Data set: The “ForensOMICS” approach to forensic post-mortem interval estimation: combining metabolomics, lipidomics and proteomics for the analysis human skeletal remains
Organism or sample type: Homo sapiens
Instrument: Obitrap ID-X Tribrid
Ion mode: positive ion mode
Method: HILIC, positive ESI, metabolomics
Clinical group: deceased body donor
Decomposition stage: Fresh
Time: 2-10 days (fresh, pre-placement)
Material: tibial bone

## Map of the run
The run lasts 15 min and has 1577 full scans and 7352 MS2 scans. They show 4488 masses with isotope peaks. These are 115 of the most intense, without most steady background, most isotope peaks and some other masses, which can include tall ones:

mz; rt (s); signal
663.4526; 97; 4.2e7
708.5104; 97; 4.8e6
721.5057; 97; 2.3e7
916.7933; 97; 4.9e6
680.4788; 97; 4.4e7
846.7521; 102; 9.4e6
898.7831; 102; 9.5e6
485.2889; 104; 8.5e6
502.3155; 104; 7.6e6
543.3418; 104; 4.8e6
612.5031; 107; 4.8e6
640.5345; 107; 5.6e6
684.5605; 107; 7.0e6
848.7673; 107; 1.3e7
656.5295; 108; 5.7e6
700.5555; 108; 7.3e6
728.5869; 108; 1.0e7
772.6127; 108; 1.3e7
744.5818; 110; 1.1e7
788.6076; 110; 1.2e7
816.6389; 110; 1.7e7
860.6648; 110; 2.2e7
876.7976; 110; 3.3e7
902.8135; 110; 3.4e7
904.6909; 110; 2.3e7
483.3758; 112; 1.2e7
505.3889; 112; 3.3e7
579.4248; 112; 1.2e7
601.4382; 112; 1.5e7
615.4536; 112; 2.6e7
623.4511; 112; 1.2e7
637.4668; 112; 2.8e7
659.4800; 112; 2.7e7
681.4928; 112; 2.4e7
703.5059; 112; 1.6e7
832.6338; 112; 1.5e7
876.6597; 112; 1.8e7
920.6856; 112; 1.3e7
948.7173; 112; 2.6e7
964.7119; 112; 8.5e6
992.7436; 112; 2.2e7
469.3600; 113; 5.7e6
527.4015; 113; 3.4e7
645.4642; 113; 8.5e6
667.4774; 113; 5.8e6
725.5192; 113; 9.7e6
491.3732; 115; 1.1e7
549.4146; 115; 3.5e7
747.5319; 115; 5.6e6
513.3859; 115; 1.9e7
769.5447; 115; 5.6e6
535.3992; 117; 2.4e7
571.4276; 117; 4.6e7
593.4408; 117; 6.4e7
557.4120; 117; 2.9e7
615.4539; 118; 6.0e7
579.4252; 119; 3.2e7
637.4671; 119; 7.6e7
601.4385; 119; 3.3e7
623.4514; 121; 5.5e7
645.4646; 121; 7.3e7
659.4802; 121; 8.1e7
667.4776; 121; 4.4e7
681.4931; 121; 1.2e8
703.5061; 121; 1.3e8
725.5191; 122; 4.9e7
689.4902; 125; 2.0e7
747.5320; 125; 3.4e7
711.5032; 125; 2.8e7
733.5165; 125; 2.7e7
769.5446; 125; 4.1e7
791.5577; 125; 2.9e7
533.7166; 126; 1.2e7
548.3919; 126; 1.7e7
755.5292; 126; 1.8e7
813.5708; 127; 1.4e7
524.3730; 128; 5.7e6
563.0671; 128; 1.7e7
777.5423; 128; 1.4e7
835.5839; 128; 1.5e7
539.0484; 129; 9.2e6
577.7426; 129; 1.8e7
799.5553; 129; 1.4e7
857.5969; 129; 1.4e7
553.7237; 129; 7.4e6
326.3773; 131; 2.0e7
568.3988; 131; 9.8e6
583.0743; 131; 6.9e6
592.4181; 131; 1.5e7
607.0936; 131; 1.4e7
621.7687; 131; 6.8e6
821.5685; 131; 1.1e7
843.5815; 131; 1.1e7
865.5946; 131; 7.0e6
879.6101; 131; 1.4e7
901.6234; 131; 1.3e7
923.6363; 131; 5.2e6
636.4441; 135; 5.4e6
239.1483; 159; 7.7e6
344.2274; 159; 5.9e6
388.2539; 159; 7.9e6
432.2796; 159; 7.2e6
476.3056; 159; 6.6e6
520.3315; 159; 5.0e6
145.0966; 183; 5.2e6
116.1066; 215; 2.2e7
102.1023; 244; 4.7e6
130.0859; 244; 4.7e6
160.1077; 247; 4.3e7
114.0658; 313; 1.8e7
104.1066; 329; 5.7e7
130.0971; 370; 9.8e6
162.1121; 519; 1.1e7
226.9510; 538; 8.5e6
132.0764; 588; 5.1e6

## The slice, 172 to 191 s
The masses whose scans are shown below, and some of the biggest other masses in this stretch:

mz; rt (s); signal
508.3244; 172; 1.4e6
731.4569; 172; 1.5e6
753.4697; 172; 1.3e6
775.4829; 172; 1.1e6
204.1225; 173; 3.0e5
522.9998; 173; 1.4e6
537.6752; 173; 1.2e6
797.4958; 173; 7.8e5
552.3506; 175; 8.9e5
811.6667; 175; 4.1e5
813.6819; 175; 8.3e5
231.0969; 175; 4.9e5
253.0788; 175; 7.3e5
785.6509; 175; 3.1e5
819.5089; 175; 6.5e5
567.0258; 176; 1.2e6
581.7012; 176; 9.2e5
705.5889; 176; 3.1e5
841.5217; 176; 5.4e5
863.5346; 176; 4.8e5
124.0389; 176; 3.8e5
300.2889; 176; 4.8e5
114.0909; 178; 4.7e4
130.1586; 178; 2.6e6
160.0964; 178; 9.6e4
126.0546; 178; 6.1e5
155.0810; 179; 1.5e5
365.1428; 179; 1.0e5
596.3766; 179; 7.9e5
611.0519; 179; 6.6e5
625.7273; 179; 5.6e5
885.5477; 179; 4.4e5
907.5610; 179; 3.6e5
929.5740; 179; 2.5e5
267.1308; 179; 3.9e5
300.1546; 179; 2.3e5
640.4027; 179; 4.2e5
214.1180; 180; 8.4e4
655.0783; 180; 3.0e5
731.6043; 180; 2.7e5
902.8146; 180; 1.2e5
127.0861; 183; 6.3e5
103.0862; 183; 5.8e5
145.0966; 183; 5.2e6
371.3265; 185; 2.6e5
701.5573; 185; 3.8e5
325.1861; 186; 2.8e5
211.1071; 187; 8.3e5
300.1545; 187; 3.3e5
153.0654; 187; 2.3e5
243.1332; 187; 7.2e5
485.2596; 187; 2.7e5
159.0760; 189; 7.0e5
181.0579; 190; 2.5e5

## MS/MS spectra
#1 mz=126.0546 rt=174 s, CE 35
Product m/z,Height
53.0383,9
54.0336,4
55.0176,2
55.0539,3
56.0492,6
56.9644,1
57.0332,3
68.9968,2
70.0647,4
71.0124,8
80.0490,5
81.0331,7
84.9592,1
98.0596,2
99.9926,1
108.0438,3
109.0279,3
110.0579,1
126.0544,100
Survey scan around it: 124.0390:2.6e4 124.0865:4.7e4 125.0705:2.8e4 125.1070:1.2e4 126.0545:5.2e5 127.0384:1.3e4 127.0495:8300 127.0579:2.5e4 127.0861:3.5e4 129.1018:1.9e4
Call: The ion is C6H8NO2+. Possibly formed in the source. Estimated probability 1.00.
Peak formulas, by exact mass: 53.0383 = C4H5+ (loss of C2H3NO2); 54.0336 = C3H4N+ (loss of C3H4O2); 55.0176 = C3H3O+ (loss of C3H5NO); 55.0539 = C4H7+ (loss of C2HNO2); 56.0492 = C3H6N+ (loss of C3H2O2); 57.0332 = C3H5O+ (loss of C3H3NO); 68.9968 = C3HO2+ (loss of C3H7N); 70.0647 = C4H8N+ (loss of C2O2); 71.0124 = C3H3O2+ (loss of C3H5N); 80.0490 = C5H6N+ (loss of CH2O2); 81.0331 = C5H5O+ (loss of CH3NO); 98.0596 = C5H8NO+ (loss of CO); 108.0438 = C6H6NO+ (loss of H2O); 109.0279 = C6H5O2+ (loss of NH3); 126.0544 = C6H8NO2+ precursor

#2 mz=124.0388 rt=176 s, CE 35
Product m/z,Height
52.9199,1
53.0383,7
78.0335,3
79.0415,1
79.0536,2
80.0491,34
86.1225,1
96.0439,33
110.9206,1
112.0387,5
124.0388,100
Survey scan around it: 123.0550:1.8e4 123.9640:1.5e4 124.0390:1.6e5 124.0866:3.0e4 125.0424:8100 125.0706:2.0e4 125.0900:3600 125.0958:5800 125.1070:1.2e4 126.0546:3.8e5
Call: [M+H]+ of nicotinic acid (C6H5NO2); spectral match. O=C(O)c1cccnc1 The spectrum does not separate it from Isonicotinic acid (O=C(O)c1ccncc1). (Organoheterocyclic compounds / Pyridines and derivatives).
Peak formulas, by exact mass: 53.0383 = C4H5+ (loss of C2HNO2); 78.0335 = C5H4N+ (loss of CH2O2); 80.0491 = C5H6N+ (loss of CO2); 96.0439 = C5H6NO+ (loss of CO); 124.0388 = C6H6NO2+ precursor

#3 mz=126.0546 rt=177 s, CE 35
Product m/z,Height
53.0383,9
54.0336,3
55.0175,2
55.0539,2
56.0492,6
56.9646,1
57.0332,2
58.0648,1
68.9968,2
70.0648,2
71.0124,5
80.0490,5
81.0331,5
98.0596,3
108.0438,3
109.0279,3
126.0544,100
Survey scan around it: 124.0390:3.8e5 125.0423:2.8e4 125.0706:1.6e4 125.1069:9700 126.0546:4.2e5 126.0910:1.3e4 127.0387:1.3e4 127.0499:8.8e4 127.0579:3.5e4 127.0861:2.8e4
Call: The ion is C6H8NO2+. Estimated probability 1.00.
Peak formulas, by exact mass: 53.0383 = C4H5+ (loss of C2H3NO2); 54.0336 = C3H4N+ (loss of C3H4O2); 55.0175 = C3H3O+ (loss of C3H5NO); 55.0539 = C4H7+ (loss of C2HNO2); 56.0492 = C3H6N+ (loss of C3H2O2); 57.0332 = C3H5O+ (loss of C3H3NO); 68.9968 = C3HO2+ (loss of C3H7N); 70.0648 = C4H8N+ (loss of C2O2); 71.0124 = C3H3O2+ (loss of C3H5N); 80.0490 = C5H6N+ (loss of CH2O2); 81.0331 = C5H5O+ (loss of CH3NO); 98.0596 = C5H8NO+ (loss of CO); 108.0438 = C6H6NO+ (loss of H2O); 109.0279 = C6H5O2+ (loss of NH3); 126.0544 = C6H8NO2+ precursor

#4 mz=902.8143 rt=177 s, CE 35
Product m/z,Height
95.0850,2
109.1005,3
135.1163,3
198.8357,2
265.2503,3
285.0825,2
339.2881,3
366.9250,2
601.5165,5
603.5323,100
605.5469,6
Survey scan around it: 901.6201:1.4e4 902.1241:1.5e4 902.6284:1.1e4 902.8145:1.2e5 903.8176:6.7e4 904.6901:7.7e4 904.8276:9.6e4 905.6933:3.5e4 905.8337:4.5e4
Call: triacylglycerol; TG 54:3; C57H104O6; [M+NH4]+.
Peak formulas, by exact mass: 601.5165 = C39H69O4+; 603.5323 = C39H71O4+; 605.5469 = C39H73O4+

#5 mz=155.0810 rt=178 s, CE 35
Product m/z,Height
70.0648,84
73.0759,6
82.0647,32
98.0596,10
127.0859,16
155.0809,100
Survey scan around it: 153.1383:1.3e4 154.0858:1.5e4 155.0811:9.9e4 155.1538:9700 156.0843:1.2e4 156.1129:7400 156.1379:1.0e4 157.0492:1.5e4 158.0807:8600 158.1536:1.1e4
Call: [M+H]+ of C7H10N2O2; probably Cyclo-prolylglycine, O=C1NCC(=O)N2CCCC12 or a near isomer. Estimated probability 0.87. Class: Carboxylic acids and derivatives.
Peak formulas, by exact mass: 70.0648 = C4H8N+ (loss of C3H3NO2); 73.0759 = C3H9N2+ (loss of C4H2O2); 82.0647 = C5H8N+ (loss of C2H3NO2); 98.0596 = C5H8NO+ (loss of C2H3NO); 127.0859 = C6H11N2O+ (loss of CO); 155.0809 = C7H11N2O2+ precursor

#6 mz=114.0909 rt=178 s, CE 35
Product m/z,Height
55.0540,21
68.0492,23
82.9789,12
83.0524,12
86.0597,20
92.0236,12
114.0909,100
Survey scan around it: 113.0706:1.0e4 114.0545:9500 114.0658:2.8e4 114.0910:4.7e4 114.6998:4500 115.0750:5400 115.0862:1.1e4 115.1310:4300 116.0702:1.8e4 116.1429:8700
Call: Likely formula C6H11NO ([M+H]+, ion C6H12NO+). Estimated probability 0.77.
Chance of each structure for C6H11NO [M+H]+: 0.09 2-ethoxy-N-methylprop-2-en-1-imine, C=C(C=NC)OCC; 0.04 1-Ethyl-2-pyrrolidinone, CCN1CCCC1=O; 0.87 other
Peak formulas, by exact mass: 55.0540 = C4H7+ (loss of C2H5NO); 68.0492 = C4H6N+ (loss of C2H6O); 86.0597 = C4H8NO+ (loss of C2H4); 114.0909 = C6H12NO+ precursor

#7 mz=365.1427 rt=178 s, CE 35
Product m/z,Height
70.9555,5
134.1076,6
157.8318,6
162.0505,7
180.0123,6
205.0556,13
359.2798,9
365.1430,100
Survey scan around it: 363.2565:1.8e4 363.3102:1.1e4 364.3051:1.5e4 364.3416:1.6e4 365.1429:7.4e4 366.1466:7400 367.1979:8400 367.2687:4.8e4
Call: Likely formula C14H22N4O6 ([M+Na]+, ion C14H22N4NaO6+). Another ion of the same compound would help confirm this. Estimated probability 0.85.
Peak formulas, by exact mass: 134.1076 = C10H14+•; 162.0505 = C4H8N3O4+; 205.0556 = C5H9N4O5+; 365.1430 = C14H22N4NaO6+ precursor

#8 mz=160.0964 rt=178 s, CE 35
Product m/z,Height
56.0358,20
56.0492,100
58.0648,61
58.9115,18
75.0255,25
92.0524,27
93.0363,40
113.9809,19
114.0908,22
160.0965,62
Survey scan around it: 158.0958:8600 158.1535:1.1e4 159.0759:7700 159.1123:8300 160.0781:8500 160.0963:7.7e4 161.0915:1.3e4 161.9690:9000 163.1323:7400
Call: The ion is C7H14NO3+. Estimated probability 0.97.
Chance of each structure: 0.10 Betonicine, C[N+]1(C)CC(O)CC1C(=O)O as [M]+; 0.09 Betonicine, C[N+]1(C)CC(O)CC1C(=O)[O-] as [M+H]+; 0.03 CN(C)CC(C)(C=O)C(=O)O as [M+H]+ (in silico); 0.78 other
Peak formulas, by exact mass: 56.0492 = C3H6N+; 58.0648 = C3H8N+; 114.0908 = C6H12NO+ (loss of CH2O2); 160.0965 = C7H14NO3+ precursor

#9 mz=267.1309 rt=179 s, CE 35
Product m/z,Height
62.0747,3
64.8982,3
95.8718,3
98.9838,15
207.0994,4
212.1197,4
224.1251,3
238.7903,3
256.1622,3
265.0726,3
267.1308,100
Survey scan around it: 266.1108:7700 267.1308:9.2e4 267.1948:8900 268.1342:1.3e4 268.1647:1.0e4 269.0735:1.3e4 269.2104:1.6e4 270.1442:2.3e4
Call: Ion formula probably C11H20N2NaO4+. A better scan would help confirm this.

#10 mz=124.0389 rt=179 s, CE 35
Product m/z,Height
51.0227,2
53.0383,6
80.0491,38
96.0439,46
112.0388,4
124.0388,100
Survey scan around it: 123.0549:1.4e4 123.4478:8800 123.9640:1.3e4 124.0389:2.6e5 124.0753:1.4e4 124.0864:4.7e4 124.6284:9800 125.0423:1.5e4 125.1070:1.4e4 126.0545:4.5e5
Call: The ion is C6H6NO2+. Estimated probability 1.00. Class: Pyridines and derivatives.
Peak formulas, by exact mass: 53.0383 = C4H5+ (loss of C2HNO2); 80.0491 = C5H6N+ (loss of CO2); 96.0439 = C5H6NO+ (loss of CO); 124.0388 = C6H6NO2+ precursor

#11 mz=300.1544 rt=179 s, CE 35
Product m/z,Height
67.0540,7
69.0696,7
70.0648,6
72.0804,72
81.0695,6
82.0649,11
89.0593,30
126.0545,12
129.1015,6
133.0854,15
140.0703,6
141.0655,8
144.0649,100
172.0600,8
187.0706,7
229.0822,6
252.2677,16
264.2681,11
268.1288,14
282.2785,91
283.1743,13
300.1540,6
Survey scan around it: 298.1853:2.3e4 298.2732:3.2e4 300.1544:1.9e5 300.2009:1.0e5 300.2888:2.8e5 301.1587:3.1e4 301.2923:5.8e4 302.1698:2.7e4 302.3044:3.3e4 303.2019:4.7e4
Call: Likely formula C13H21N3O5 ([M+H]+, ion C13H22N3O5+). Estimated probability 0.74. The spectrum may be mixed.
Peak formulas, by exact mass: 67.0540 = C5H7+; 69.0696 = C5H9+; 70.0648 = C4H8N+; 72.0804 = C4H10N+; 81.0695 = C6H9+; 82.0649 = C5H8N+; 89.0593 = C4H9O2+; 126.0545 = C6H8NO2+; 129.1015 = C6H13N2O+; 133.0854 = C6H13O3+; 140.0703 = C7H10NO2+; 141.0655 = C6H9N2O2+; 144.0649 = C6H10NO3+; 172.0600 = C7H10NO4+; 187.0706 = C7H11N2O4+; 268.1288 = C12H18N3O4+ (loss of CH4O); 300.1540 = C13H22N3O5+ precursor

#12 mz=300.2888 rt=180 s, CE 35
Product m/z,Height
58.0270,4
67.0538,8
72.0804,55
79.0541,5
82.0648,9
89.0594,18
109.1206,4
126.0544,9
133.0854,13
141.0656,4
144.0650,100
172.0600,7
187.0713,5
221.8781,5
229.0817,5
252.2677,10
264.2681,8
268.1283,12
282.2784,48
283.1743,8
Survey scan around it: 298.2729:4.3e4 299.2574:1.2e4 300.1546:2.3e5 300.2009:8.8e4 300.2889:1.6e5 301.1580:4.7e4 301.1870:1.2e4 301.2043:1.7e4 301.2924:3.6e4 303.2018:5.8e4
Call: Ion formula probably C18H38NO2+. Much of the strong signal is not assigned to this ion. The spectrum may be mixed.

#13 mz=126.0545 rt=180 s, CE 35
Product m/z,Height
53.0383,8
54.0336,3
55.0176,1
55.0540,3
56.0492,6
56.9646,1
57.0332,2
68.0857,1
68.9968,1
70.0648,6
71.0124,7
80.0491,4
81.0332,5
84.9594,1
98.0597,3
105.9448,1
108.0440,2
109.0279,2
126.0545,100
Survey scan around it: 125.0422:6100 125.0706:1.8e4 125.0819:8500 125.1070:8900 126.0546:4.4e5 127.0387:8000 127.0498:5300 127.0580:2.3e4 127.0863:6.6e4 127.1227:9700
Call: The ion is C6H8NO2+. Estimated probability 1.00.
Peak formulas, by exact mass: 53.0383 = C4H5+ (loss of C2H3NO2); 54.0336 = C3H4N+ (loss of C3H4O2); 55.0176 = C3H3O+ (loss of C3H5NO); 55.0540 = C4H7+ (loss of C2HNO2); 56.0492 = C3H6N+ (loss of C3H2O2); 57.0332 = C3H5O+ (loss of C3H3NO); 68.9968 = C3HO2+ (loss of C3H7N); 70.0648 = C4H8N+ (loss of C2O2); 71.0124 = C3H3O2+ (loss of C3H5N); 80.0491 = C5H6N+ (loss of CH2O2); 81.0332 = C5H5O+ (loss of CH3NO); 98.0597 = C5H8NO+ (loss of CO); 108.0440 = C6H6NO+ (loss of H2O); 109.0279 = C6H5O2+ (loss of NH3); 126.0545 = C6H8NO2+ precursor

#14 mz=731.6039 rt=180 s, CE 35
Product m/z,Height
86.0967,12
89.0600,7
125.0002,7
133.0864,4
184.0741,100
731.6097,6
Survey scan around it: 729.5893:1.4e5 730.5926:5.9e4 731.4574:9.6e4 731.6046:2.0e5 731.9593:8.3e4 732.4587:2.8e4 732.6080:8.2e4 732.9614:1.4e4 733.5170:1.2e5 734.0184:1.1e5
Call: The ion is C41H84N2O6P+. Estimated probability 1.00.
Peak formulas, by exact mass: 86.0967 = C5H12N+; 125.0002 = C2H6O4P+; 731.6097 = C41H84N2O6P+ precursor

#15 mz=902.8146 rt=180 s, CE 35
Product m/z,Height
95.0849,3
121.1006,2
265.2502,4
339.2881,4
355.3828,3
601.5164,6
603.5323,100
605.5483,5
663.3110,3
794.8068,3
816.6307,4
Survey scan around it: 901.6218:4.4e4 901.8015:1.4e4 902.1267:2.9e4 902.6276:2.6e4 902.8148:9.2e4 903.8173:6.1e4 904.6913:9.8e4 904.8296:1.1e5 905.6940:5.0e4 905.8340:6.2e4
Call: Level 3: TG 54:3 | C57H104O6 | [M+NH4]+. Sum composition; the individual chains are not resolved.
Peak formulas, by exact mass: 601.5164 = C39H69O4+; 603.5323 = C39H71O4+; 605.5483 = C39H73O4+

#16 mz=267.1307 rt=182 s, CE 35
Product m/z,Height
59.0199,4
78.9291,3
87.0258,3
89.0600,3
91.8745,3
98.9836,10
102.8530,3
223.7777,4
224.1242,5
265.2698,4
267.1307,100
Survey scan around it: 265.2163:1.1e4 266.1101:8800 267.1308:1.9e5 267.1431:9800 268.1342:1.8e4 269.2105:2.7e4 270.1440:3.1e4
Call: Ion formula probably C11H20N2NaO4+. A better scan would help confirm this.

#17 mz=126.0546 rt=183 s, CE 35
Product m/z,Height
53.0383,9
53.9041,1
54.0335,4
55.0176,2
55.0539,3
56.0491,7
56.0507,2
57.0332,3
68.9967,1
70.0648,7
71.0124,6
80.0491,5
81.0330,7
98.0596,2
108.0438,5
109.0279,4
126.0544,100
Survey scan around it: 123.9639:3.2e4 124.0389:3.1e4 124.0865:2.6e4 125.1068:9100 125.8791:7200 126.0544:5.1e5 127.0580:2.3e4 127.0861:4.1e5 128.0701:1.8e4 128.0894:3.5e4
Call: The ion is C6H8NO2+. Estimated probability 1.00.
Peak formulas, by exact mass: 53.0383 = C4H5+ (loss of C2H3NO2); 54.0335 = C3H4N+ (loss of C3H4O2); 55.0176 = C3H3O+ (loss of C3H5NO); 55.0539 = C4H7+ (loss of C2HNO2); 56.0491 = C3H6N+ (loss of C3H2O2); 57.0332 = C3H5O+ (loss of C3H3NO); 68.9967 = C3HO2+ (loss of C3H7N); 70.0648 = C4H8N+ (loss of C2O2); 71.0124 = C3H3O2+ (loss of C3H5N); 80.0491 = C5H6N+ (loss of CH2O2); 81.0330 = C5H5O+ (loss of CH3NO); 98.0596 = C5H8NO+ (loss of CO); 108.0438 = C6H6NO+ (loss of H2O); 109.0279 = C6H5O2+ (loss of NH3); 126.0544 = C6H8NO2+ precursor

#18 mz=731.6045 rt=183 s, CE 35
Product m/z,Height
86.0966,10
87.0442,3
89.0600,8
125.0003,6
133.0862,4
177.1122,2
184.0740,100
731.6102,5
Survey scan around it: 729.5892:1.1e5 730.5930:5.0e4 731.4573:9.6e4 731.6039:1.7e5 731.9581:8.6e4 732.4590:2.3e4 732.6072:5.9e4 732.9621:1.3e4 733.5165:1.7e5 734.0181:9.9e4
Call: The ion is C41H84N2O6P+. Estimated probability 1.00. Class: Sphingolipids.
Peak formulas, by exact mass: 86.0966 = C5H12N+; 731.6102 = C41H84N2O6P+ precursor

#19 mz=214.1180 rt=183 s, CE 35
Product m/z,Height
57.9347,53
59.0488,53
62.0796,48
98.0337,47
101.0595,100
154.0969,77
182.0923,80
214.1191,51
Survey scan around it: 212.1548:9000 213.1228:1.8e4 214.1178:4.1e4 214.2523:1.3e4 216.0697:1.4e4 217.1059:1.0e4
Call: Likely formula C9H15N3O3 ([M+H]+, ion C9H16N3O3+). Estimated probability 0.92.
Peak formulas, by exact mass: 59.0488 = C3H7O+; 98.0337 = C3H4N3O+; 101.0595 = C5H9O2+; 154.0969 = C7H12N3O+ (loss of C2H4O2); 182.0923 = C8H12N3O2+ (loss of CH4O); 214.1191 = C9H16N3O3+ precursor

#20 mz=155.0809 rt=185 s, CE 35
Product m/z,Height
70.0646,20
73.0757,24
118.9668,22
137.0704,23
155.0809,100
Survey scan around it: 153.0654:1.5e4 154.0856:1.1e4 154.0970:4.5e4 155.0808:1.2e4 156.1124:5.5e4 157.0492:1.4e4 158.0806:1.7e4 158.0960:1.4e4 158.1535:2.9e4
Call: Likely formula C7H10N2O2 ([M+H]+, ion C7H11N2O2+). Estimated probability 0.83.
Peak formulas, by exact mass: 70.0646 = C4H8N+ (loss of C3H3NO2); 73.0757 = C3H9N2+ (loss of C4H2O2); 137.0704 = C7H9N2O+ (loss of H2O); 155.0809 = C7H11N2O2+ precursor

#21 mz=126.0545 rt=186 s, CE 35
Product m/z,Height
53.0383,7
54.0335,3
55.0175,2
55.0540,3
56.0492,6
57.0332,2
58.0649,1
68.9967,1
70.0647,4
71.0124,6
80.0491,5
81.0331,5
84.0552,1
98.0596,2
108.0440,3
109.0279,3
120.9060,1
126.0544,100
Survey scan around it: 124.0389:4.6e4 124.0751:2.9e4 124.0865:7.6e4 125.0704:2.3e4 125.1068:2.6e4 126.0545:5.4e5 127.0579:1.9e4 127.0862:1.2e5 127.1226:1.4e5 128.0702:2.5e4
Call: The ion is C6H8NO2+. Possibly formed in the source. Estimated probability 1.00.
Peak formulas, by exact mass: 53.0383 = C4H5+ (loss of C2H3NO2); 54.0335 = C3H4N+ (loss of C3H4O2); 55.0175 = C3H3O+ (loss of C3H5NO); 55.0540 = C4H7+ (loss of C2HNO2); 56.0492 = C3H6N+ (loss of C3H2O2); 57.0332 = C3H5O+ (loss of C3H3NO); 68.9967 = C3HO2+ (loss of C3H7N); 70.0647 = C4H8N+ (loss of C2O2); 71.0124 = C3H3O2+ (loss of C3H5N); 80.0491 = C5H6N+ (loss of CH2O2); 81.0331 = C5H5O+ (loss of CH3NO); 98.0596 = C5H8NO+ (loss of CO); 108.0440 = C6H6NO+ (loss of H2O); 109.0279 = C6H5O2+ (loss of NH3); 126.0544 = C6H8NO2+ precursor

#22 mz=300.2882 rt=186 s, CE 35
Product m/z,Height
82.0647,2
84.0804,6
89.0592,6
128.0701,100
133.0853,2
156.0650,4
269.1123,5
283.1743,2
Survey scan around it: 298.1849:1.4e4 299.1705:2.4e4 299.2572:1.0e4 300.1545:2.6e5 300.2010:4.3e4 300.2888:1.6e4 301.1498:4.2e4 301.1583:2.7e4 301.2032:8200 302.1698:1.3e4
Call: The ion is C18H38NO2+. The spectrum may be mixed.

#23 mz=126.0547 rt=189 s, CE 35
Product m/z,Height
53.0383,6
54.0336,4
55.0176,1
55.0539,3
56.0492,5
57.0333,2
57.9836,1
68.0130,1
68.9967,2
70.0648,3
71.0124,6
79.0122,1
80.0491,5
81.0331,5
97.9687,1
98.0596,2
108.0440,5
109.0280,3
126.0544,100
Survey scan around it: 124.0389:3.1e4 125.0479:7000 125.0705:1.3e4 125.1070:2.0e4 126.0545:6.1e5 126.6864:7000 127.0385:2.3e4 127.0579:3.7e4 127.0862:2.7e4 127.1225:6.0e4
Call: The ion is C6H8NO2+. Possibly formed in the source. Estimated probability 1.00.
Peak formulas, by exact mass: 53.0383 = C4H5+ (loss of C2H3NO2); 54.0336 = C3H4N+ (loss of C3H4O2); 55.0176 = C3H3O+ (loss of C3H5NO); 55.0539 = C4H7+ (loss of C2HNO2); 56.0492 = C3H6N+ (loss of C3H2O2); 57.0333 = C3H5O+ (loss of C3H3NO); 68.0130 = C3H2NO+ (loss of C3H6O); 68.9967 = C3HO2+ (loss of C3H7N); 70.0648 = C4H8N+ (loss of C2O2); 71.0124 = C3H3O2+ (loss of C3H5N); 80.0491 = C5H6N+ (loss of CH2O2); 81.0331 = C5H5O+ (loss of CH3NO); 98.0596 = C5H8NO+ (loss of CO); 108.0440 = C6H6NO+ (loss of H2O); 109.0280 = C6H5O2+ (loss of NH3); 126.0544 = C6H8NO2+ precursor

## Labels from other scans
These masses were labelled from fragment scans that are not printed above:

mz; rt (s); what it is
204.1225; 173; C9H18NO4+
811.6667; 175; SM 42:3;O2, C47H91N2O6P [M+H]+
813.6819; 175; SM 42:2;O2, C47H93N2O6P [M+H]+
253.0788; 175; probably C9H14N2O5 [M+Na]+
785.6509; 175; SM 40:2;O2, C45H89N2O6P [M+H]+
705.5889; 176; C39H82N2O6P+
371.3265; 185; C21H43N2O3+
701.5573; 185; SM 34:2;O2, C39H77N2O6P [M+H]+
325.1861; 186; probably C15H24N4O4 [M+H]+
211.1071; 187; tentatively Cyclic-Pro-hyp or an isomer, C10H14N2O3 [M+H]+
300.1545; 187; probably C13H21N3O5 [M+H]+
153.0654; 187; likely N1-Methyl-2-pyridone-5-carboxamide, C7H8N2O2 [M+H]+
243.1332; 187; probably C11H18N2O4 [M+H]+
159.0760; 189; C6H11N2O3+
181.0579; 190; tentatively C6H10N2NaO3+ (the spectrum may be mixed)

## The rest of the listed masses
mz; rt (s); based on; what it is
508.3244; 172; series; likely a PEG-type polymer or detergent, in a series with steps of C2H4O
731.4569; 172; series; likely a PEG-type polymer or detergent, in a series with steps of C2H4O
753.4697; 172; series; likely a PEG-type polymer or detergent, in a series with steps of C2H4O
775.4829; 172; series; likely a PEG-type polymer or detergent, in a series with steps of C2H4O
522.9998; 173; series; likely a PEG-type polymer or detergent, in a series with steps of C2H4O
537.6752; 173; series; likely a PEG-type polymer or detergent, in a series with steps of C2H4O
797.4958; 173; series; likely a PEG-type polymer or detergent, in a series with steps of C2H4O
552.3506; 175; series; likely a PEG-type polymer or detergent, in a series with steps of C2H4O
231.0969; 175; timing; probably [M+H]+ of the molecule that gives 253.0788 (C9H14N2O5)
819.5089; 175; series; likely a PEG-type polymer or detergent, in a series with steps of C2H4O
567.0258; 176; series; likely a PEG-type polymer or detergent, in a series with steps of C2H4O
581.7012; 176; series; likely a PEG-type polymer or detergent, in a series with steps of C2H4O
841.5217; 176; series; likely a PEG-type polymer or detergent, in a series with steps of C2H4O
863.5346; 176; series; likely a PEG-type polymer or detergent, in a series with steps of C2H4O
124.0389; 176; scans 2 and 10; putatively nicotinic acid or an isomer, C6H5NO2 [M+H]+
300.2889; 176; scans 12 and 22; tentatively C18H38NO2+ (the spectrum may be mixed)
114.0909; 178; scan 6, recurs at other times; probably C6H11NO [M+H]+ (perhaps background, or a peak's tail)
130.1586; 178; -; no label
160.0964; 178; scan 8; C7H14NO3+
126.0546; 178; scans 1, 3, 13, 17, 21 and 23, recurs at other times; C6H8NO2+ (perhaps background, or a peak's tail)
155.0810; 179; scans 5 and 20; likely Cyclo-prolylglycine or an isomer, C7H10N2O2 [M+H]+
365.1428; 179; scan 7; probably C14H22N4O6 [M+Na]+
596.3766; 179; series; likely a PEG-type polymer or detergent, in a series with steps of C2H4O
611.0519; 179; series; likely a PEG-type polymer or detergent, in a series with steps of C2H4O
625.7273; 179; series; likely a PEG-type polymer or detergent, in a series with steps of C2H4O
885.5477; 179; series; likely a PEG-type polymer or detergent, in a series with steps of C2H4O
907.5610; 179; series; likely a PEG-type polymer or detergent, in a series with steps of C2H4O
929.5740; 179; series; likely a PEG-type polymer or detergent, in a series with steps of C2H4O
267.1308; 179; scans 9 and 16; tentatively C11H20N2NaO4+
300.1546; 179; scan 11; probably C13H21N3O5 [M+H]+ (the spectrum may be mixed)
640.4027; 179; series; likely a PEG-type polymer or detergent, in a series with steps of C2H4O
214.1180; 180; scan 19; probably C9H15N3O3 [M+H]+
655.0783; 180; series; likely a PEG-type polymer or detergent, in a series with steps of C2H4O
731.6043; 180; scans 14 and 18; C41H84N2O6P+
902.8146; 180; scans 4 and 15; TG 54:3, C57H104O6 [M+NH4]+
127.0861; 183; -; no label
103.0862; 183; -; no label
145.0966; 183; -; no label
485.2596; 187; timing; probably [2M+H]+ of the molecule that gives 243.1332 (C11H18N2O4)

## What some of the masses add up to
- At 175 s, 2 masses probably come from one molecule, C9H14N2O5: 253.0788 [M+Na]+ and 231.0969 [M+H]+.
- At 187 s, 2 masses probably come from one molecule, C11H18N2O4: 243.1332 [M+H]+ and 485.2596 [2M+H]+.